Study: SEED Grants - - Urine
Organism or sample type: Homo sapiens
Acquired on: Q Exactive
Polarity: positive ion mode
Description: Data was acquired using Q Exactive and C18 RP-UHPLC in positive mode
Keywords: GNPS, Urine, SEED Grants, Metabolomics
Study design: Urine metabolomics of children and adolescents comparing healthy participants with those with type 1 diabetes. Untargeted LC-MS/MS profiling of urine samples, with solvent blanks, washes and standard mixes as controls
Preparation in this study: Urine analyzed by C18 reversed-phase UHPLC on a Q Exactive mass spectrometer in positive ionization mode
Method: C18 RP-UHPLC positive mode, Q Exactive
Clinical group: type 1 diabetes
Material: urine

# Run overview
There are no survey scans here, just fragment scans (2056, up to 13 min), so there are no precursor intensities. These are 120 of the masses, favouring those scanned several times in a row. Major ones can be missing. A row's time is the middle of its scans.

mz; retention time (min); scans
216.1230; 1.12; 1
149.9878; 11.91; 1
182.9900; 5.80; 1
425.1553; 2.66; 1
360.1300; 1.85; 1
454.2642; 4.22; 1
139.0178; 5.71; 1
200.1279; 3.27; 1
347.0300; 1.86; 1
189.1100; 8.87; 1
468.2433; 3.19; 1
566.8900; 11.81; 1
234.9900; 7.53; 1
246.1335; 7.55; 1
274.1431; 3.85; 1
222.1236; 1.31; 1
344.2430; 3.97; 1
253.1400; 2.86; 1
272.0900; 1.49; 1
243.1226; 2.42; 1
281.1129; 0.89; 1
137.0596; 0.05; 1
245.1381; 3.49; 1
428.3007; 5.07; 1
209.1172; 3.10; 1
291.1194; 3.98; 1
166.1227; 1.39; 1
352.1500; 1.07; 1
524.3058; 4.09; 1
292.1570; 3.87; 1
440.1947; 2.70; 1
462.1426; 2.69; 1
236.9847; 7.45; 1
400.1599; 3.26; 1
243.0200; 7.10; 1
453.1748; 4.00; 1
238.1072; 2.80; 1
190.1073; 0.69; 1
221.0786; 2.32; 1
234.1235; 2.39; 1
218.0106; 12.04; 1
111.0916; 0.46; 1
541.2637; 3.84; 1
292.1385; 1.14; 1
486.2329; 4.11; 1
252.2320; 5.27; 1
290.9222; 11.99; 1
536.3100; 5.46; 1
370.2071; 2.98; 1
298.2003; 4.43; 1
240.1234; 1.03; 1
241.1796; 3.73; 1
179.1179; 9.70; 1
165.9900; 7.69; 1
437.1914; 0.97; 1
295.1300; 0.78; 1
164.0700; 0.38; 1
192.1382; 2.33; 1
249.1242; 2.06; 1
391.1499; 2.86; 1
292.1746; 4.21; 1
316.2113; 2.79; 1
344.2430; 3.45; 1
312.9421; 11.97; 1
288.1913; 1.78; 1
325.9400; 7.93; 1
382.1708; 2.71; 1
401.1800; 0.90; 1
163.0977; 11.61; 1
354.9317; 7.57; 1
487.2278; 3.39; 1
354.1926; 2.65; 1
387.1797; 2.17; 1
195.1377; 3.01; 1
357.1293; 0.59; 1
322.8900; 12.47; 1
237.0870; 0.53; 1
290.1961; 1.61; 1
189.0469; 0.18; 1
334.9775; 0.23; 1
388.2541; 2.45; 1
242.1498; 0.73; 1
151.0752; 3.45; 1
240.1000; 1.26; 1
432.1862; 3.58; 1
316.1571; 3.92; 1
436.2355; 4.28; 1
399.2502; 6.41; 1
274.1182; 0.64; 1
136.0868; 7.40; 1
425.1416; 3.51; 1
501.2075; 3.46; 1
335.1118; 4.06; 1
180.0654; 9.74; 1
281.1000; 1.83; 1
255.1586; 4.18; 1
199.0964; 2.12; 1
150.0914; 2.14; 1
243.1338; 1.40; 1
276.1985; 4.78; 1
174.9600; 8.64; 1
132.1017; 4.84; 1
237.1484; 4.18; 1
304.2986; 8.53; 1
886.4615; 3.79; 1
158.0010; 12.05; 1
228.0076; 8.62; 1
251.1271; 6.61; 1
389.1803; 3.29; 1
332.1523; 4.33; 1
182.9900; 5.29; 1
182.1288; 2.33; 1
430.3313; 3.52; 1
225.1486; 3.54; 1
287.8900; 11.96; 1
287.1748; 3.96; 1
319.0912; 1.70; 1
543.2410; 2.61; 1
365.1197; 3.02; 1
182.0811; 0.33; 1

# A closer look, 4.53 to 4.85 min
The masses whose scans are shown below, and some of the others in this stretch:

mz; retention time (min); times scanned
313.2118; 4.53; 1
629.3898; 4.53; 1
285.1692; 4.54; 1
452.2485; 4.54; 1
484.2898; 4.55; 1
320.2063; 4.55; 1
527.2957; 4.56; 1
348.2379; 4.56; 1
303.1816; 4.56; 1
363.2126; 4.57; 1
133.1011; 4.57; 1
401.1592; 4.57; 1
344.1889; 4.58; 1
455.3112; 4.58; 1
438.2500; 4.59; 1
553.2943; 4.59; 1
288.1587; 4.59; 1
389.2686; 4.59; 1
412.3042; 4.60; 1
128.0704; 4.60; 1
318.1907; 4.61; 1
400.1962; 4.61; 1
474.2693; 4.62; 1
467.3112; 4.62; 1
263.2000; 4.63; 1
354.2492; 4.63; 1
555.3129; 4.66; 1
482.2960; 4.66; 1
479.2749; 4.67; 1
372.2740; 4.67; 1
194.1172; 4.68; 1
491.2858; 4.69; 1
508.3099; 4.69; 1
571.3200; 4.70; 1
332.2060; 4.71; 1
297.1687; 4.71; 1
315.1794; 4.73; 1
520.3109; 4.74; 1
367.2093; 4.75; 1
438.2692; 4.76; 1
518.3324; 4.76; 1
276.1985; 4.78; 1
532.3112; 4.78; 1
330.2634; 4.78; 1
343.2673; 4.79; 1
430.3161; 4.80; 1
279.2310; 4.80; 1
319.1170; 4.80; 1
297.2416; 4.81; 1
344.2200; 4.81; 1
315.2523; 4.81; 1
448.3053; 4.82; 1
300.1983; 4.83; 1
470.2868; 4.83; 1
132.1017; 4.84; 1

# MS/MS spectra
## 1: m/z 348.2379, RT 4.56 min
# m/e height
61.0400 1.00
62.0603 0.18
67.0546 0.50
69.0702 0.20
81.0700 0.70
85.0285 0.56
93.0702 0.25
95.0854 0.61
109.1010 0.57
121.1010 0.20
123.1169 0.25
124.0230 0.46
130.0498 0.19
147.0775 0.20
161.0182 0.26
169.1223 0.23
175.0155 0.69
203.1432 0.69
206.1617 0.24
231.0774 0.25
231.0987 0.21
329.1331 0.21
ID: Fragments with one fitting formula: 109.1010 C8H13+, 95.0854 C7H11+, 85.0285 C4H5O2+, 81.0700 C6H9+, 67.0546 C5H7+. Formula: undetermined. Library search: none.

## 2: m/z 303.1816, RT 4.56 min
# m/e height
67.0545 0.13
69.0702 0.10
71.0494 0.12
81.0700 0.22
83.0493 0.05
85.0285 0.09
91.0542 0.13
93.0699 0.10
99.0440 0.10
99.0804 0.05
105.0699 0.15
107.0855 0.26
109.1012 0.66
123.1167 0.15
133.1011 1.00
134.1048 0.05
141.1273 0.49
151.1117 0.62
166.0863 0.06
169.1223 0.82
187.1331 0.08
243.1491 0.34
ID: Fragment formulas: 169.1223 C10H17O2+, 151.1117 C10H15O+, 141.1273 C9H17O+, 133.1011 C10H13+, 109.1012 C8H13+, 107.0855 C8H11+. Ion C15H27O6+, likely [M+H]+ of C15H26O6; structure open.

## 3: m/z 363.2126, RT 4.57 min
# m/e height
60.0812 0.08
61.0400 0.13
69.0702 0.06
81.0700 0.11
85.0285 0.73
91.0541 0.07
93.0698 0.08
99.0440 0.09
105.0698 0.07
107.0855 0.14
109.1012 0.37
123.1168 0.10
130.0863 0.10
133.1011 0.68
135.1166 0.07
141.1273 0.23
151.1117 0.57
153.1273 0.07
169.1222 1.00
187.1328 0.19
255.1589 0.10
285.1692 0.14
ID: Fragments with one fitting formula: 169.1222 C10H17O2+, 151.1117 C10H15O+, 133.1011 C10H13+, 109.1012 C8H13+, 85.0285 C4H5O2+. Possible markers: 85.0285 (the acylcarnitine marker). Ranked ion formulas (unconfirmed): C16H31N2O7+, score 0.67. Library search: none.

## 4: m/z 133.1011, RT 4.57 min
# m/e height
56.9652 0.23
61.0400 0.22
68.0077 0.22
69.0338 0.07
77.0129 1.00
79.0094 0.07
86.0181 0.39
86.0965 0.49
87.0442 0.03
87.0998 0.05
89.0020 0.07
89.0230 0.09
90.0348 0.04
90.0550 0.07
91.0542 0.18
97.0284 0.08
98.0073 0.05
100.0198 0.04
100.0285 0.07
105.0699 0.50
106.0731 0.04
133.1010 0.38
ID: Precursor loses C2H4 to 105.0699, C3H6 to 91.0542. Fragments with one fitting formula: 105.0699 C8H9+, 91.0542 C7H7+. Possible markers: 91.0542 (benzyl or tropylium). Formula: undetermined. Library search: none.

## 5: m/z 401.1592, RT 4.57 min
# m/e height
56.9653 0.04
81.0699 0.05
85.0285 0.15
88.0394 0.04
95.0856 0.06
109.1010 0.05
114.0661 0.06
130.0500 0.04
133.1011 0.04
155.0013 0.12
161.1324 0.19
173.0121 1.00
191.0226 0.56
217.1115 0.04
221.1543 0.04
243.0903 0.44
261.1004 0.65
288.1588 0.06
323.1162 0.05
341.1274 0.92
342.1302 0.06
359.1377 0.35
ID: Fragments with one fitting formula: 161.1324 C12H17+, 114.0661 C4H8N3O+, 109.1010 C8H13+, 95.0856 C7H11+, 85.0285 C4H5O2+. Formula: undetermined. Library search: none.

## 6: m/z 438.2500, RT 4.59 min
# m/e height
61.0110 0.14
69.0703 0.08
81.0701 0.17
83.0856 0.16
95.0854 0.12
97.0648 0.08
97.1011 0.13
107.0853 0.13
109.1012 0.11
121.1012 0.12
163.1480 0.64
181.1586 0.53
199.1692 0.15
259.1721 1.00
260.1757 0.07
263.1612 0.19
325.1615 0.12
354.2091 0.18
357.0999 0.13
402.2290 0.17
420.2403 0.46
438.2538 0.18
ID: Precursor loses H2O to 420.2403, 2 H2O to 402.2290. Fragments with one fitting formula: 163.1480 C12H19+, 107.0853 C8H11+, 97.1011 C7H13+, 83.0856 C6H11+, 81.0701 C6H9+. Ranked ion formulas (unconfirmed): C20H40NO7S+, score 0.16. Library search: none.

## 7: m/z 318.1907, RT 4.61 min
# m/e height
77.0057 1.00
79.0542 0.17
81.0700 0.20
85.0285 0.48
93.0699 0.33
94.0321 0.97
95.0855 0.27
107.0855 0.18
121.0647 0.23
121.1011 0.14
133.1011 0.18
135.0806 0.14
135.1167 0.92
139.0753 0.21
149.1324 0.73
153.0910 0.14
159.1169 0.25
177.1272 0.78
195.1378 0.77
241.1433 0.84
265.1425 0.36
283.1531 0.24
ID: Precursor loses H2O + NH3 to 283.1531. Best ion formula, uncertain: C15H28NO6+.

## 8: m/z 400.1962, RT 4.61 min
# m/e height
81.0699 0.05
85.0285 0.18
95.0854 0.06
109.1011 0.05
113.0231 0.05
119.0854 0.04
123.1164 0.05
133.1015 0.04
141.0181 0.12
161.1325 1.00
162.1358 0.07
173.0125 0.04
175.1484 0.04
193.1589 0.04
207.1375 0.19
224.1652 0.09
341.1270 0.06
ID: Tentatively CC(C)Cc1ccc(C(C)C(=O)OC2OC(C(=O)O)C(O)C(O)C2O)cc1 or a related isomer (C19H26O8, [M+NH4]+). Likely class: Organooxygen compounds.

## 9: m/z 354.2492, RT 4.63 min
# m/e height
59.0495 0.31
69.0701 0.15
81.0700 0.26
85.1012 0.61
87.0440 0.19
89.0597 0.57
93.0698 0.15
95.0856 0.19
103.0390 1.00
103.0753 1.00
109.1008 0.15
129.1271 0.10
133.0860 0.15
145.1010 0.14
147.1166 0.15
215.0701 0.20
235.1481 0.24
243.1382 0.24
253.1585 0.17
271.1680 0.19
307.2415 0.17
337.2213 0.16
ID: Ion C16H36NO7+, likely [M+NH4]+ of C16H32O7; structure open. This scan alone may not settle the call.
Ranked candidates for C16H32O7 [M+NH4]+:
- 35% 2-[2-[2-[2-(2-hexoxyethoxy)ethoxy]ethoxy]ethoxy]acetic acid, CCCCCCOCCOCCOCCOCCOCC(=O)O
- 65% other

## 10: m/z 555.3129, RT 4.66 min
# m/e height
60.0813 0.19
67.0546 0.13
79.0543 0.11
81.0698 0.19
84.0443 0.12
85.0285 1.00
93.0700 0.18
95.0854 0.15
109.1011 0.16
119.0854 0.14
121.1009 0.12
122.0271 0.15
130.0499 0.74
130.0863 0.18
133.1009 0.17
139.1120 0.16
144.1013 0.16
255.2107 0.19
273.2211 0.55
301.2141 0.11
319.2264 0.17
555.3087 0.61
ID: Fragments with one fitting formula: 130.0499 C5H8NO3+, 93.0700 C7H9+, 85.0285 C4H5O2+, 81.0698 C6H9+, 60.0813 C3H10N+. Possible markers: 85.0285 (the acylcarnitine marker). Formula: undetermined. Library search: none.

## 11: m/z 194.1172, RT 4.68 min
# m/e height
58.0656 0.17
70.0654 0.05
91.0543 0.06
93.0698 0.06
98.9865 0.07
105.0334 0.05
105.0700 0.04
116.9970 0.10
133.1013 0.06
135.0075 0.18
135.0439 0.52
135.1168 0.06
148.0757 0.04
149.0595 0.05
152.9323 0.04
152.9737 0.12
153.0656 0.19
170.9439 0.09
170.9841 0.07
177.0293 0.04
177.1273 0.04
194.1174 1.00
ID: The ion is C11H16NO2+.

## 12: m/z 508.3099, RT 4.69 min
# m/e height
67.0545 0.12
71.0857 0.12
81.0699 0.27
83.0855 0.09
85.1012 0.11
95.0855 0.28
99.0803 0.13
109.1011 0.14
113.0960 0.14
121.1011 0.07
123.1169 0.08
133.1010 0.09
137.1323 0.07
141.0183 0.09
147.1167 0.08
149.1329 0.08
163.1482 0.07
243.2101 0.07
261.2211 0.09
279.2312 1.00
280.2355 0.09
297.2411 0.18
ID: Ion C24H46NO10+, likely [M+NH4]+ of C24H42O10; structure open. This scan alone may not settle the call.
Ranked candidates for C24H42O10 [M+NH4]+:
- 8% 12-Hydroxy-13-O-glucuronoside-octadec-9Z-enoate, CCCCCC(O)C(CC=CCCCCCCCC(=O)O)OC1OC(C(=O)O)C(O)C(O)C1O
- 8% 12-O-Glucuronoside-13-hydroxyoctadec-9Z-enoate, CCCCCC(OC1OC(C(=O)O)C(O)C(O)C1O)C(O)CC=CCCCCCCCC(=O)O
- 4% 9-Hydroxy-10-O-glucuronoside-12Z-octadecenoate, CCCCCC=CCC(OC1OC(C(=O)O)C(O)C(O)C1O)C(O)CCCCCCCC(=O)O
- 3% 10-Hydroxy-octadec-12Z-enoate-9-glucuronide, CCCCCC=CCC(O)C(CCCCCCCC(=O)O)OC1OC(C(=O)O)C(O)C(O)C1O
- 77% other

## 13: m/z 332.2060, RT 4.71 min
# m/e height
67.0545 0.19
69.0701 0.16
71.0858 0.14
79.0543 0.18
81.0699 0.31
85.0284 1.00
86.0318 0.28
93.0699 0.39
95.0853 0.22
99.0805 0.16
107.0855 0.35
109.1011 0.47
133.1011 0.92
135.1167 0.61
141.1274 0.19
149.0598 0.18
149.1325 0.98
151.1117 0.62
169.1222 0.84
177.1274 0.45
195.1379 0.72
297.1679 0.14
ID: Fragment formulas: 149.1325 C11H17+, 85.0284 C4H5O2+. Level 3: CAR 9:1;O2 | C16H29NO6 | [M+H]+. Only the carbons, unsaturation and extra oxygens of the chain are known.

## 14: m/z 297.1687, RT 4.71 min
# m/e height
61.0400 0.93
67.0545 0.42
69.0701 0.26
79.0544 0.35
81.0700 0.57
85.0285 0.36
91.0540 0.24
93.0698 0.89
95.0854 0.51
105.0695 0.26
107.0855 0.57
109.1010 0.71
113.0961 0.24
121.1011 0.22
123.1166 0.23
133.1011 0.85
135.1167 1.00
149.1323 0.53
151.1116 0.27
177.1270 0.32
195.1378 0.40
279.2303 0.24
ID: Precursor loses C6H10O4 to 151.1116, C6H10O5 to 135.1167. Fragments with one fitting formula: 135.1167 C10H15+, 133.1011 C10H13+, 109.1010 C8H13+, 93.0698 C7H9+, 81.0700 C6H9+. Formula: undetermined. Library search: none.

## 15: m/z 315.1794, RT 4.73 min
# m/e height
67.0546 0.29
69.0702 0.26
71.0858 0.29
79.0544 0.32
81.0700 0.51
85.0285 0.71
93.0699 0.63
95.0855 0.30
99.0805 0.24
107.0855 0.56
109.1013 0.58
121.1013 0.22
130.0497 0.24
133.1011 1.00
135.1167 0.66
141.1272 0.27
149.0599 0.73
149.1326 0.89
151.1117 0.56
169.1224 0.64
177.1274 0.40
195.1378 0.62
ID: Precursor loses C6H10O4 to 169.1224, C6H12O6 to 135.1167. Fragment formulas: 149.1326 C11H17+, 149.0599 C9H9O2+, 133.1011 C10H13+. Best ion formula, uncertain: C16H27O6+.

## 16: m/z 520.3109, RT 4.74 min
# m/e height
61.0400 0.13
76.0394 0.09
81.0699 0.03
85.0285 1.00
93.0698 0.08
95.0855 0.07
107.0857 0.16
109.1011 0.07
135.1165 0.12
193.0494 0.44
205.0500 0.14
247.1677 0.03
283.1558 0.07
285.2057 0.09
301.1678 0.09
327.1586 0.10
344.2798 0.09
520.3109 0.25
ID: Best ion formula, uncertain: C25H46NO10+.

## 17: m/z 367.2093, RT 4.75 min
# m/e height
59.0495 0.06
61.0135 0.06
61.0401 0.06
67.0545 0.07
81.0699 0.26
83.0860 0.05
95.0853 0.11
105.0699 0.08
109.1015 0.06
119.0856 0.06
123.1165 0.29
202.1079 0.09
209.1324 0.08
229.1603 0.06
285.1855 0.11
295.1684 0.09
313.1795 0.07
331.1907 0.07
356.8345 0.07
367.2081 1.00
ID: Ion C18H32NaO6+, likely [M+Na]+ of C18H32O6; structure open. Another ion of the same compound would help confirm this.

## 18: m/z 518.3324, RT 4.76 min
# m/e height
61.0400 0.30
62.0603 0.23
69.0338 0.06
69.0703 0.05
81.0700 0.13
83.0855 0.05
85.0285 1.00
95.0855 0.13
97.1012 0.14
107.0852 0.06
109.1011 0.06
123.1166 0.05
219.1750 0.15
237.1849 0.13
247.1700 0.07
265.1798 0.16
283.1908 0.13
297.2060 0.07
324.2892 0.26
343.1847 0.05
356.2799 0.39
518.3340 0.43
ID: Precursor loses C6H10O5 to 356.2799. Best ion formula, uncertain: C26H48NO9+.

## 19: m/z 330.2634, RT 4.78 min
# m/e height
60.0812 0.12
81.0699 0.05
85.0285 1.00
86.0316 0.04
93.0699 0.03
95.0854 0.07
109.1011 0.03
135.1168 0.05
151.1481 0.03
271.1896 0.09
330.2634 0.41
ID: Assigned ions: 85.0285 C4H5O2+, 60.0812 C3H10N+. acylcarnitine; CAR 11:0; C18H35NO4; [M+H]+.

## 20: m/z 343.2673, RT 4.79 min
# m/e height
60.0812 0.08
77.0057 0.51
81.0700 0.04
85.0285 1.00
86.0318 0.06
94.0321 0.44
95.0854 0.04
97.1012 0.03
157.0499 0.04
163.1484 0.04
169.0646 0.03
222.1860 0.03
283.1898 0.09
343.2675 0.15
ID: Fragments with one fitting formula: 85.0285 C4H5O2+, 60.0812 C3H10N+. Possible markers: 85.0285 (the acylcarnitine marker). Formula: undetermined. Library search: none.

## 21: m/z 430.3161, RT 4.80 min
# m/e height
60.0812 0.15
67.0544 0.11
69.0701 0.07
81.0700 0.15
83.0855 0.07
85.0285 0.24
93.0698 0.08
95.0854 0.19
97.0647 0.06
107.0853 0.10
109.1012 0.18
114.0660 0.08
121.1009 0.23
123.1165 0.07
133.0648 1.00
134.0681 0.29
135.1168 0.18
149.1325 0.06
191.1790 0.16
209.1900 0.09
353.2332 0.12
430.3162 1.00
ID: Assigned product ions: 133.0648 C9H9O+, 121.1009 C9H13+, 95.0854 C7H11+, 85.0285 C4H5O2+. A weak lead: CAR 16:1;O2, C23H43NO6, [M+H]+.

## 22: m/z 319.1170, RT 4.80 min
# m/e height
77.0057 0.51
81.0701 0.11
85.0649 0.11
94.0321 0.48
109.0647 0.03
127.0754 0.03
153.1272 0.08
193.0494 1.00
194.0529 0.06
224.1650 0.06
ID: Best ion formula, uncertain: C17H19O6+.

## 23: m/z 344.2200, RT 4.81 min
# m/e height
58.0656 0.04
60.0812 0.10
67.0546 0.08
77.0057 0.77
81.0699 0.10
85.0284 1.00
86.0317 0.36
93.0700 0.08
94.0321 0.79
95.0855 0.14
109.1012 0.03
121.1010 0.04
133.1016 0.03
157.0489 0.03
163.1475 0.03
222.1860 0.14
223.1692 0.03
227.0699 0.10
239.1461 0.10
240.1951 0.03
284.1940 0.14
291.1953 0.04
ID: Fragments with one fitting formula: 95.0855 C7H11+, 85.0284 C4H5O2+, 81.0699 C6H9+, 67.0546 C5H7+, 60.0812 C3H10N+. Possible markers: 85.0284 (the acylcarnitine marker). Formula: undetermined. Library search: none.

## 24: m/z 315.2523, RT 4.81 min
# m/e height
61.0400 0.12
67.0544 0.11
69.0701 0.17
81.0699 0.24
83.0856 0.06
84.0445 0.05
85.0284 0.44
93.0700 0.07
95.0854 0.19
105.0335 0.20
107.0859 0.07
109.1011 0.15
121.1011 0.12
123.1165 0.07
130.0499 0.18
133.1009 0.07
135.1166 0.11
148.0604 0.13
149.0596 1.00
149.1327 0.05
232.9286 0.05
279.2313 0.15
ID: Precursor loses 2 H2O to 279.2313. Best ion formula, uncertain: C18H35O4+.

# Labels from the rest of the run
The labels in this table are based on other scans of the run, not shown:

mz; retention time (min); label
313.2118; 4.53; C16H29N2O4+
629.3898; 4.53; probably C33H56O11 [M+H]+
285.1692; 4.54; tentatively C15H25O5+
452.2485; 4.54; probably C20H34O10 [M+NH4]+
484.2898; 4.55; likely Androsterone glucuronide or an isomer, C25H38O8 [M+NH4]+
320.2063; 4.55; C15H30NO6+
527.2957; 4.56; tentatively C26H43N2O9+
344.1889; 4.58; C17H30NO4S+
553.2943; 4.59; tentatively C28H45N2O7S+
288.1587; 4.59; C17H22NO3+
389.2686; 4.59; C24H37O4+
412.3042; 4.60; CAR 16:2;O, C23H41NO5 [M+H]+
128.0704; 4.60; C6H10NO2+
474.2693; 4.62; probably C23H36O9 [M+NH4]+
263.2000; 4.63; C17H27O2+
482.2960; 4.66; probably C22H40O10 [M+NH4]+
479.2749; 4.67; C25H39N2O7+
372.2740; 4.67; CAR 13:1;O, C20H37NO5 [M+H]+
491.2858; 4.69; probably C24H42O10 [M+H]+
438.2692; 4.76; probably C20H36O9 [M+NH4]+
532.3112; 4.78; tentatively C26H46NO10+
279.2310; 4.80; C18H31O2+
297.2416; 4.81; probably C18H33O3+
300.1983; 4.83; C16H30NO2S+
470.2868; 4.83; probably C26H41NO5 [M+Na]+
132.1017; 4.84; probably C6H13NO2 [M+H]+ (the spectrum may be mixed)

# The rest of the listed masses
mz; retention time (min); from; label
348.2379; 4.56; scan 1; unknown
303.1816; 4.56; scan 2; probably C15H26O6 [M+H]+
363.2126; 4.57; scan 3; unknown
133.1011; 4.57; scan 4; unknown
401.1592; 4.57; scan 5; unknown
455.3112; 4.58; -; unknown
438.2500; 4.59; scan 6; unknown
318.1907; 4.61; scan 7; tentatively C15H28NO6+
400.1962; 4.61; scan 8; tentatively CC(C)Cc1ccc(C(C)C(=O)OC2OC(C(=O)O)C(O)C(O)C2O)cc1 or an isomer, C19H26O8 [M+NH4]+
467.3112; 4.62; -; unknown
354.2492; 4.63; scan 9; probably C16H32O7 [M+NH4]+
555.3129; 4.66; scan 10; unknown
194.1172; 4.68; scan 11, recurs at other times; C11H16NO2+ (perhaps background, or a peak's tail)
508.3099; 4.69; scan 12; probably C24H42O10 [M+NH4]+
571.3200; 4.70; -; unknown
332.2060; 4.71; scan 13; CAR 9:1;O2, C16H29NO6 [M+H]+
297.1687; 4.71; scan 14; unknown
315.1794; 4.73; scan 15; tentatively C16H27O6+
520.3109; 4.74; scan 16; tentatively C25H46NO10+
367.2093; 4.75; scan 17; probably C18H32O6 [M+Na]+
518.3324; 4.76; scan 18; tentatively C26H48NO9+
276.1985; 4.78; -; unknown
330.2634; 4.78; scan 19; CAR 11:0, C18H35NO4 [M+H]+
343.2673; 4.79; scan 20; unknown
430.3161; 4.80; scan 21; tentatively CAR 16:1;O2, C23H43NO6 [M+H]+
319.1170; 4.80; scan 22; tentatively C17H19O6+
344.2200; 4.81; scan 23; unknown
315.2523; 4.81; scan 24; tentatively C18H35O4+
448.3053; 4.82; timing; probably [M+H]+ of the molecule that gives 470.2868 (C26H41NO5)

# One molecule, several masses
- At 4.83 min, 2 masses probably come from one molecule, C26H41NO5: 470.2868 [M+Na]+ and 448.3053 [M+H]+.